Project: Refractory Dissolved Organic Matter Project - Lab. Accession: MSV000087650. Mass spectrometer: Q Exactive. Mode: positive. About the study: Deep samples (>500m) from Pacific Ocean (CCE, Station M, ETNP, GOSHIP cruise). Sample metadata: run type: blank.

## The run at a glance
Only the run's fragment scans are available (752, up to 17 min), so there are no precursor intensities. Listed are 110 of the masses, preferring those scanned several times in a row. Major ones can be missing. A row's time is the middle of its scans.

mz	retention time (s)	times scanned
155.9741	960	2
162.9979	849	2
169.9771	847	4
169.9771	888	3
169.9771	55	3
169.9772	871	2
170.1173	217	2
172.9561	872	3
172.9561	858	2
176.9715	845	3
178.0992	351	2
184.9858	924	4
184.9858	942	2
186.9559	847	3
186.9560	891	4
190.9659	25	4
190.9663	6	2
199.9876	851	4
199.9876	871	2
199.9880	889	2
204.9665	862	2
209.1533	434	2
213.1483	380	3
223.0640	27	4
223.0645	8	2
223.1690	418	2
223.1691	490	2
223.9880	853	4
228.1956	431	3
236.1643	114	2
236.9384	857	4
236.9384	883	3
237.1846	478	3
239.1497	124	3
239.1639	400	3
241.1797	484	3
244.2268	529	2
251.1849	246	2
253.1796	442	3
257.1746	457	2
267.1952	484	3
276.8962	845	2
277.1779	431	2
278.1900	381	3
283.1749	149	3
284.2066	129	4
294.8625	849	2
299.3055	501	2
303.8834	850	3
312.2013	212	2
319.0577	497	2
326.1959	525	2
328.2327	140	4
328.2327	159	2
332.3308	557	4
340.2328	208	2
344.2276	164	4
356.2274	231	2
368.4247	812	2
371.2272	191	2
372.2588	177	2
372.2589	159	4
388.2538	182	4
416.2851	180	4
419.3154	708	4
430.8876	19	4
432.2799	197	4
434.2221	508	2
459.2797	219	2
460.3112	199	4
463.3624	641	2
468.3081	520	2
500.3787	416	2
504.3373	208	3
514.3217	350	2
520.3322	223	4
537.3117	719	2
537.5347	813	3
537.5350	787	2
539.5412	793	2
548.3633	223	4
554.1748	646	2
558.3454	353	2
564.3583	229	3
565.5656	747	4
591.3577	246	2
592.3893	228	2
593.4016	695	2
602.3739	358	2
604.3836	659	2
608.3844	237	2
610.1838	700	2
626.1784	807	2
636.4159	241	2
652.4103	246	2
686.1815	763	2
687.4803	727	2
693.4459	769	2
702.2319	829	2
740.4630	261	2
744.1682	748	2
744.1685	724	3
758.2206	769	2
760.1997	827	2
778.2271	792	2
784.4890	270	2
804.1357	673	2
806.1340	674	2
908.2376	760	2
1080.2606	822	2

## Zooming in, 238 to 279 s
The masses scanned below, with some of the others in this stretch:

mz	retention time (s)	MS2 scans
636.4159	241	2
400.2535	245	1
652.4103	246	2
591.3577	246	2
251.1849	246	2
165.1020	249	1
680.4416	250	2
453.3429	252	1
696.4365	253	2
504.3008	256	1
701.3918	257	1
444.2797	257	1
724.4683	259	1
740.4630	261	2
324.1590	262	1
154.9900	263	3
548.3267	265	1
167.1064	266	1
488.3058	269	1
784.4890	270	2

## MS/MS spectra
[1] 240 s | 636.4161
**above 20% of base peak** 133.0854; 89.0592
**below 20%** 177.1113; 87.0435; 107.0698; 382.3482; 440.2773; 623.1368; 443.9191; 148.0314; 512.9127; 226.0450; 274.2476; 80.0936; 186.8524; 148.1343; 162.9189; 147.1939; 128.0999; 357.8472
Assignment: Best ion formula, uncertain: C28H62NO14+. This spectrum alone may not be enough to confirm it. Confidence 0.69.
Annotated peaks: 87.0435: C4H7O2+; 89.0592: C4H9O2+; 107.0698: C4H11O3+; 133.0854: C6H13O3+; 177.1113: C8H17O4+

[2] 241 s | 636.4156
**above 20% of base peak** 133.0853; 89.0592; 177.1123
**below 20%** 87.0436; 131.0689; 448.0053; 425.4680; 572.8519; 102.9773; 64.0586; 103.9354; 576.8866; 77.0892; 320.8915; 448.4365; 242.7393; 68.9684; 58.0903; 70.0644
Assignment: Best ion formula, uncertain: C28H62NO14+. This spectrum alone may not be enough to confirm it. Confidence 0.66.
Annotated peaks: 87.0436: C4H7O2+; 89.0592: C4H9O2+; 131.0689: C6H11O3+; 133.0853: C6H13O3+; 177.1123: C8H17O4+

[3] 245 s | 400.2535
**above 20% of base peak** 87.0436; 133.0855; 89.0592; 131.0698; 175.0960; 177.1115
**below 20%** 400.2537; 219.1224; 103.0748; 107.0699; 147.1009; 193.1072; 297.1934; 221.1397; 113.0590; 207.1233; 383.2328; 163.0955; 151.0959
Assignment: Ion C17H38NO9+, likely [M+NH4]+ of C17H34O9; structure open. Confidence 0.98.
Annotated peaks: 87.0436: C4H7O2+; 89.0592: C4H9O2+; 103.0748: C5H11O2+; 107.0699: C4H11O3+; 131.0698: C6H11O3+; 133.0855: C6H13O3+; 147.1009: C7H15O3+; 175.0960: C8H15O4+; 177.1115: C8H17O4+; 193.1072: C8H17O5+; 219.1224: C10H19O5+; 400.2537: C17H38NO9+ (precursor)

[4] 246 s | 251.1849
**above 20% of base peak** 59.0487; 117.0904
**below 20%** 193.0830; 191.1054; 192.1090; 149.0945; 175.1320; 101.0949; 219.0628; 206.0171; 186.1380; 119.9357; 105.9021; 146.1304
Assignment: [M+H]+ of C12H26O5; best candidate, uncertain: Tetrapropylene glycol, CC(O)COC(C)COC(C)COC(C)CO. Confidence 0.58. Likely class: Organooxygen compounds.
Chance of each structure for C12H26O5 [M+H]+: Tetrapropylene glycol, CC(O)COC(C)COC(C)COC(C)CO: 0.58; CC(O)COC(C)COCC(C)OCC(C)O: 0.05; 3-[3-[3-(3-hydroxypropoxy)propoxy]propoxy]propan-1-ol, OCCCOCCCOCCCOCCCO: 0.04; 1-[2-[2-(2-hydroxypropoxy)propoxy]propoxy]propan-2-ol, CC(O)COCC(C)OCC(C)OCC(C)O: 0.03; CC(O)COCC(C)OC(C)COCC(C)O: 0.03; none of these: 0.27
Annotated peaks: 59.0487: C3H7O+; 101.0949: C6H13O+; 117.0904: C6H13O2+; 175.1320: C9H19O3+

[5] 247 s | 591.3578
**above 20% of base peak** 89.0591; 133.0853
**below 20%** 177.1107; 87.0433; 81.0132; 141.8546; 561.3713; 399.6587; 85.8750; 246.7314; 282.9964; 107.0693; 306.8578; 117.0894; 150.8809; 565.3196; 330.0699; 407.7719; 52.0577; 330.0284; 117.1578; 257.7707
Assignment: Best ion formula, uncertain: C26H55O14+. Another ion of the same compound would help confirm this. Confidence 0.74.
Annotated peaks: 87.0433: C4H7O2+; 89.0591: C4H9O2+; 107.0693: C4H11O3+; 133.0853: C6H13O3+; 177.1107: C8H17O4+

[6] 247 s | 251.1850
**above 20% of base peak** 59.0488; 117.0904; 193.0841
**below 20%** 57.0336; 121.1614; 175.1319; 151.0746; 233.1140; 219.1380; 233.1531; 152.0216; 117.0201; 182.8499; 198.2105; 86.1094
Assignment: Ion C12H27O5+, likely [M+H]+ of C12H26O5; structure open. Confidence 0.92. Likely class: Organooxygen compounds. This scan alone may not settle the call.
Chance of each structure for C12H26O5 [M+H]+: Tetrapropylene glycol, CC(O)COC(C)COC(C)COC(C)CO: 0.40; CC(O)COC(C)COCC(C)OCC(C)O: 0.03; none of these: 0.57
Annotated peaks: 57.0336: C3H5O+; 59.0488: C3H7O+; 117.0904: C6H13O2+; 175.1319: C9H19O3+

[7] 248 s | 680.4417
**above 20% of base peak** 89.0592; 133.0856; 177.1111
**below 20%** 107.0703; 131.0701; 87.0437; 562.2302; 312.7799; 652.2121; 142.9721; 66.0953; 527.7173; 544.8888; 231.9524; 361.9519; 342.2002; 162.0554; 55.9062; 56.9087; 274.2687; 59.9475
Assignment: By mass alone: 133.0856 C6H13O3+, 131.0701 C6H11O3+, 107.0703 C4H11O3+, 89.0592 C4H9O2+, 87.0437 C4H7O2+. Possible markers: 133.0856 (polyethylene glycol unit), 89.0592 (polyethylene glycol unit).

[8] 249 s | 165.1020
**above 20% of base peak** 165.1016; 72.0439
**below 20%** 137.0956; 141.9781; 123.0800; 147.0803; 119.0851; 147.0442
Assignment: [M+H]+ of C9H12N2O, probably Fenuron, CN(C)C(=O)Nc1ccccc1. Confidence 0.85. Likely class: Benzene and substituted derivatives.
Chance of each structure for C9H12N2O [M+H]+: Fenuron, CN(C)C(=O)Nc1ccccc1: 0.85; none of these: 0.15
Annotated peaks: 72.0439: C3H6NO+; 123.0800: C8H11O+; 165.1016: C9H13N2O+ (precursor)

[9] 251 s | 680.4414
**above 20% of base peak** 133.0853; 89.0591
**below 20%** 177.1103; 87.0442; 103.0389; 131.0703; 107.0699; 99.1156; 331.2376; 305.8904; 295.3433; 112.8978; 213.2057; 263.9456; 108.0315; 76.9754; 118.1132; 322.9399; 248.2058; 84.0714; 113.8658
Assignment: [M+NH4]+ of C30H62O15; a weak lead is OCCOCCOCCOCCOCCOCCOCCCCOCCOCCOCCOCCOCCOCCOCCO or something close to it. Confidence 0.52. Likely class: Organooxygen compounds.
Annotated peaks: 87.0442: C4H7O2+; 89.0591: C4H9O2+; 99.1156: C7H15+; 103.0389: C4H7O3+; 107.0699: C4H11O3+; 131.0703: C6H11O3+; 133.0853: C6H13O3+

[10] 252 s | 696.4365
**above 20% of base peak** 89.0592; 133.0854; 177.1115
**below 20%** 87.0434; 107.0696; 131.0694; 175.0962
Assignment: [M+NH4]+ of C30H62O16, probably HO-PEG15-OH, OCCOCCOCCOCCOCCOCCOCCOCCOCCOCCOCCOCCOCCOCCOCCO. Confidence 0.89. Likely class: Organooxygen compounds.
Chance of each structure for C30H62O16 [M+NH4]+: HO-PEG15-OH, OCCOCCOCCOCCOCCOCCOCCOCCOCCOCCOCCOCCOCCOCCOCCO: 0.89; none of these: 0.11
Annotated peaks: 87.0434: C4H7O2+; 89.0592: C4H9O2+ (piece *CCOCCO); 107.0696: C4H11O3+ (piece *OCCOCCO); 131.0694: C6H11O3+; 133.0854: C6H13O3+ (piece *CCOCCOCCO); 175.0962: C8H15O4+; 177.1115: C8H17O4+ (piece *CCOCCOCCOCCO)

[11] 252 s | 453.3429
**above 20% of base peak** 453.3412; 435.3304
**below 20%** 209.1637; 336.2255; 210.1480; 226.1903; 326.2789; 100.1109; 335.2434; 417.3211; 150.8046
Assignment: [M+H]+ of C24H44N4O4; best candidate, uncertain: O=C1CCCCC(=O)NCCCCCCNC(=O)CCCCC(=O)NCCCCCCN1. Confidence 0.63. Likely class: Lactams.
Chance of each structure for C24H44N4O4 [M+H]+: O=C1CCCCC(=O)NCCCCCCNC(=O)CCCCC(=O)NCCCCCCN1: 0.63; O=C1CCCCCNC(=O)CCCCCNC(=O)CCCCCNC(=O)CCCCCN1: 0.08; none of these: 0.29
Annotated peaks: 100.1109: C6H14N+; 209.1637: C12H21N2O+; 210.1480: C12H20NO2+; 226.1903: C12H24N3O+; 326.2789: C18H36N3O2+; 435.3304: C24H43N4O3+; 453.3412: C24H45N4O4+ (precursor)

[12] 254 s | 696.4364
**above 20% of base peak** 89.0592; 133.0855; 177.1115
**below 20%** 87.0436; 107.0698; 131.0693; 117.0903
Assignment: [M+NH4]+ of C30H62O16, probably HO-PEG15-OH, OCCOCCOCCOCCOCCOCCOCCOCCOCCOCCOCCOCCOCCOCCOCCO. Confidence 0.89. Likely class: Organooxygen compounds.
Chance of each structure for C30H62O16 [M+NH4]+: HO-PEG15-OH, OCCOCCOCCOCCOCCOCCOCCOCCOCCOCCOCCOCCOCCOCCOCCO: 0.89; none of these: 0.11
Annotated peaks: 87.0436: C4H7O2+; 89.0592: C4H9O2+ (piece *CCOCCO); 107.0698: C4H11O3+ (piece *OCCOCCO); 131.0693: C6H11O3+; 133.0855: C6H13O3+ (piece *CCOCCOCCO); 177.1115: C8H17O4+ (piece *CCOCCOCCOCCO)

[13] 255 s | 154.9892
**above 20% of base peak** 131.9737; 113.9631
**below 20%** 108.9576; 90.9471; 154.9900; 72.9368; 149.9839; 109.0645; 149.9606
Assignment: Likely inorganic or metal-containing ion. Confidence 0.80.

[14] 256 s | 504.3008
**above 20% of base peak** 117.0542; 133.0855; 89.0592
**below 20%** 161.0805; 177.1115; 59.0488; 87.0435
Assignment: [M+NH4]+ of C21H42O12, probably COC(=O)COCCOCCOCCOCCOCCOCCOCCOCCOCCO. Confidence 0.79. Likely class: Carboxylic acids and derivatives.
Chance of each structure for C21H42O12 [M+NH4]+: COC(=O)COCCOCCOCCOCCOCCOCCOCCOCCOCCO: 0.79; none of these: 0.21
Annotated peaks: 59.0488: C3H7O+; 87.0435: C4H7O2+; 89.0592: C4H9O2+ (piece *CCOCCO); 117.0542: C5H9O3+; 133.0855: C6H13O3+ (piece *CCOCCOCCO); 161.0805: C7H13O4+; 177.1115: C8H17O4+ (piece *CCOCCOCCOCCO)

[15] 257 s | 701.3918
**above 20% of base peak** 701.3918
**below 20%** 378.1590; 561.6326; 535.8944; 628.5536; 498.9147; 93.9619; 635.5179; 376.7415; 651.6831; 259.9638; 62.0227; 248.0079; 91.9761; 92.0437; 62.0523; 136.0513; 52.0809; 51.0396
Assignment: Appears at about the same time as scan 10, and together they fit one molecule, C30H62O16, as [M+NH4]+ there and [M+Na]+ here. The ion is then C30H62NaO16+.

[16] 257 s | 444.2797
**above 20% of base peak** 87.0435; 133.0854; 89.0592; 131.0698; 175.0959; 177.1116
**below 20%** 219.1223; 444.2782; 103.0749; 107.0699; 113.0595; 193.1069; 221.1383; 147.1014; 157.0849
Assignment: Ion C19H42NO10+, likely [M+NH4]+ of C19H38O10; structure open. Confidence 0.91.
Chance of each structure for C19H38O10 [M+NH4]+: COCCOCCOCCOCCOCCOCCOCCOCCC(=O)OC: 0.14; OCCOCCOCCOCCOCCOCCOCCOCCOCC1CO1: 0.05; none of these: 0.81
Annotated peaks: 87.0435: C4H7O2+; 89.0592: C4H9O2+; 103.0749: C5H11O2+; 107.0699: C4H11O3+; 113.0595: C6H9O2+; 131.0698: C6H11O3+; 133.0854: C6H13O3+; 147.1014: C7H15O3+; 157.0849: C8H13O3+; 175.0959: C8H15O4+; 177.1116: C8H17O4+; 193.1069: C8H17O5+; 219.1223: C10H19O5+; 221.1383: C10H21O5+; 444.2782: C19H42NO10+ (precursor)

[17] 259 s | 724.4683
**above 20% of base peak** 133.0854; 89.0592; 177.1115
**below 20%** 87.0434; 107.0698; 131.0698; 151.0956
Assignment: Best ion formula, uncertain: C32H70NO16+. Confidence 0.59.
Chance of each structure for C32H66O16 [M+NH4]+: OCCOCCOCCOCCOCCOCCOCCOCCCCOCCOCCOCCOCCOCCOCCOCCO (in silico): 0.11; CCOCCOCCOCCOCCOCCOCCOCCOCCOCCOCCOCCOCCOCCOCCOCCO: 0.04; none of these: 0.85
Annotated peaks: 87.0434: C4H7O2+; 89.0592: C4H9O2+; 107.0698: C4H11O3+; 131.0698: C6H11O3+; 133.0854: C6H13O3+; 177.1115: C8H17O4+

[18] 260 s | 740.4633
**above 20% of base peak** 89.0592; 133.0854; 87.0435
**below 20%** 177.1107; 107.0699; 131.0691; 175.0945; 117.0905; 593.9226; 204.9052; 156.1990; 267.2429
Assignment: [M+NH4]+ of C32H66O17, probably HO-PEG16-OH, OCCOCCOCCOCCOCCOCCOCCOCCOCCOCCOCCOCCOCCOCCOCCOCCO. Confidence 0.83. Likely class: Organooxygen compounds.
Chance of each structure for C32H66O17 [M+NH4]+: HO-PEG16-OH, OCCOCCOCCOCCOCCOCCOCCOCCOCCOCCOCCOCCOCCOCCOCCOCCO: 0.83; none of these: 0.17
Annotated peaks: 87.0435: C4H7O2+; 89.0592: C4H9O2+ (piece *CCOCCO); 107.0699: C4H11O3+ (piece *OCCOCCO); 131.0691: C6H11O3+; 133.0854: C6H13O3+ (piece *CCOCCOCCO); 177.1107: C8H17O4+ (piece *CCOCCOCCOCCO)

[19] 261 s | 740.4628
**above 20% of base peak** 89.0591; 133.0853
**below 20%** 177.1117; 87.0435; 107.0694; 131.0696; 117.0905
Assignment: [M+NH4]+ of C32H66O17, probably HO-PEG16-OH, OCCOCCOCCOCCOCCOCCOCCOCCOCCOCCOCCOCCOCCOCCOCCOCCO. Confidence 0.83. Likely class: Organooxygen compounds.
Chance of each structure for C32H66O17 [M+NH4]+: HO-PEG16-OH, OCCOCCOCCOCCOCCOCCOCCOCCOCCOCCOCCOCCOCCOCCOCCOCCO: 0.83; none of these: 0.17
Annotated peaks: 87.0435: C4H7O2+; 89.0591: C4H9O2+ (piece *CCOCCO); 107.0694: C4H11O3+ (piece *OCCOCCO); 117.0905: C6H13O2+; 131.0696: C6H11O3+; 133.0853: C6H13O3+ (piece *CCOCCOCCO); 177.1117: C8H17O4+ (piece *CCOCCOCCOCCO)

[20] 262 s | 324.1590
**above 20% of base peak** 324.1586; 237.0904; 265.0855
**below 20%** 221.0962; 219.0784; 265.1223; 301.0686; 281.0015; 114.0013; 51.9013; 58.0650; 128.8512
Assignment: The ion is C20H22NO3+. Confidence 0.99.
Annotated peaks: 58.0650: C3H8N+; 221.0962: C16H13O+; 237.0904: C16H13O2+; 265.0855: C17H13O3+; 265.1223: C18H17O2+; 324.1586: C20H22NO3+ (precursor)

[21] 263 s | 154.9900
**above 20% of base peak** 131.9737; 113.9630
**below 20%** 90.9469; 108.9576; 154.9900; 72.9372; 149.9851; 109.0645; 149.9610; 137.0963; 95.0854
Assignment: Likely inorganic or metal-containing ion. Confidence 0.80.

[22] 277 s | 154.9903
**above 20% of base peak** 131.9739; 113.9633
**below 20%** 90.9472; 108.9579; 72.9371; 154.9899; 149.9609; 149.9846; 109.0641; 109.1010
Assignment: Likely inorganic or metal-containing ion. Confidence 0.80.

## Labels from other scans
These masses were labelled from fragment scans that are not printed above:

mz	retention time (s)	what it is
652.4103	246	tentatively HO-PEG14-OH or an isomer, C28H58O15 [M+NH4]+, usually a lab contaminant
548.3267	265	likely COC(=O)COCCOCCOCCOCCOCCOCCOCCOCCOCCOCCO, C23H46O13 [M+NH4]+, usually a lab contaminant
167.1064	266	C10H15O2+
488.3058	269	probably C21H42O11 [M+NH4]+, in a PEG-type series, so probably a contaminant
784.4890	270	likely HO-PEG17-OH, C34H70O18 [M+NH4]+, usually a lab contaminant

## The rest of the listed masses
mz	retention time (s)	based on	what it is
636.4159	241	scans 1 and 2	tentatively C28H62NO14+, in a PEG-type series, so probably a contaminant
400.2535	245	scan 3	probably C17H34O9 [M+NH4]+, in a PEG-type series, so probably a contaminant
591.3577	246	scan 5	tentatively C26H55O14+
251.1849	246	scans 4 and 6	tentatively Tetrapropylene glycol, C12H26O5 [M+H]+, usually a lab contaminant
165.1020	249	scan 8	likely Fenuron, C9H12N2O [M+H]+
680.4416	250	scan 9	tentatively OCCOCCOCCOCCOCCOCCOCCCCOCCOCCOCCOCCOCCOCCOCCO or an isomer, C30H62O15 [M+NH4]+, usually a lab contaminant
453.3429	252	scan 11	tentatively O=C1CCCCC(=O)NCCCCCCNC(=O)CCCCC(=O)NCCCCCCN1, C24H44N4O4 [M+H]+, usually a lab contaminant
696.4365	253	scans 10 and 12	likely HO-PEG15-OH, C30H62O16 [M+NH4]+, usually a lab contaminant
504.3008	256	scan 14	likely COC(=O)COCCOCCOCCOCCOCCOCCOCCOCCOCCO, C21H42O12 [M+NH4]+, usually a lab contaminant
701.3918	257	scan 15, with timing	probably [M+Na]+ of the molecule that gives 696.4365 (likely HO-PEG15-OH), usually a lab contaminant
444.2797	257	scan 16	probably C19H38O10 [M+NH4]+, in a PEG-type series, so probably a contaminant
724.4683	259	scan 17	tentatively C32H70NO16+, in a PEG-type series, so probably a contaminant
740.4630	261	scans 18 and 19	likely HO-PEG16-OH, C32H66O17 [M+NH4]+, usually a lab contaminant
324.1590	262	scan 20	C20H22NO3+
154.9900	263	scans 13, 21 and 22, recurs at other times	probably an inorganic or metal-containing ion (perhaps background, or a peak's tail)

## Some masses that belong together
- At 253 s, 2 masses probably come from one molecule, likely HO-PEG15-OH (C30H62O16), usually a lab contaminant: 696.4365 [M+NH4]+ and 701.3918 [M+Na]+.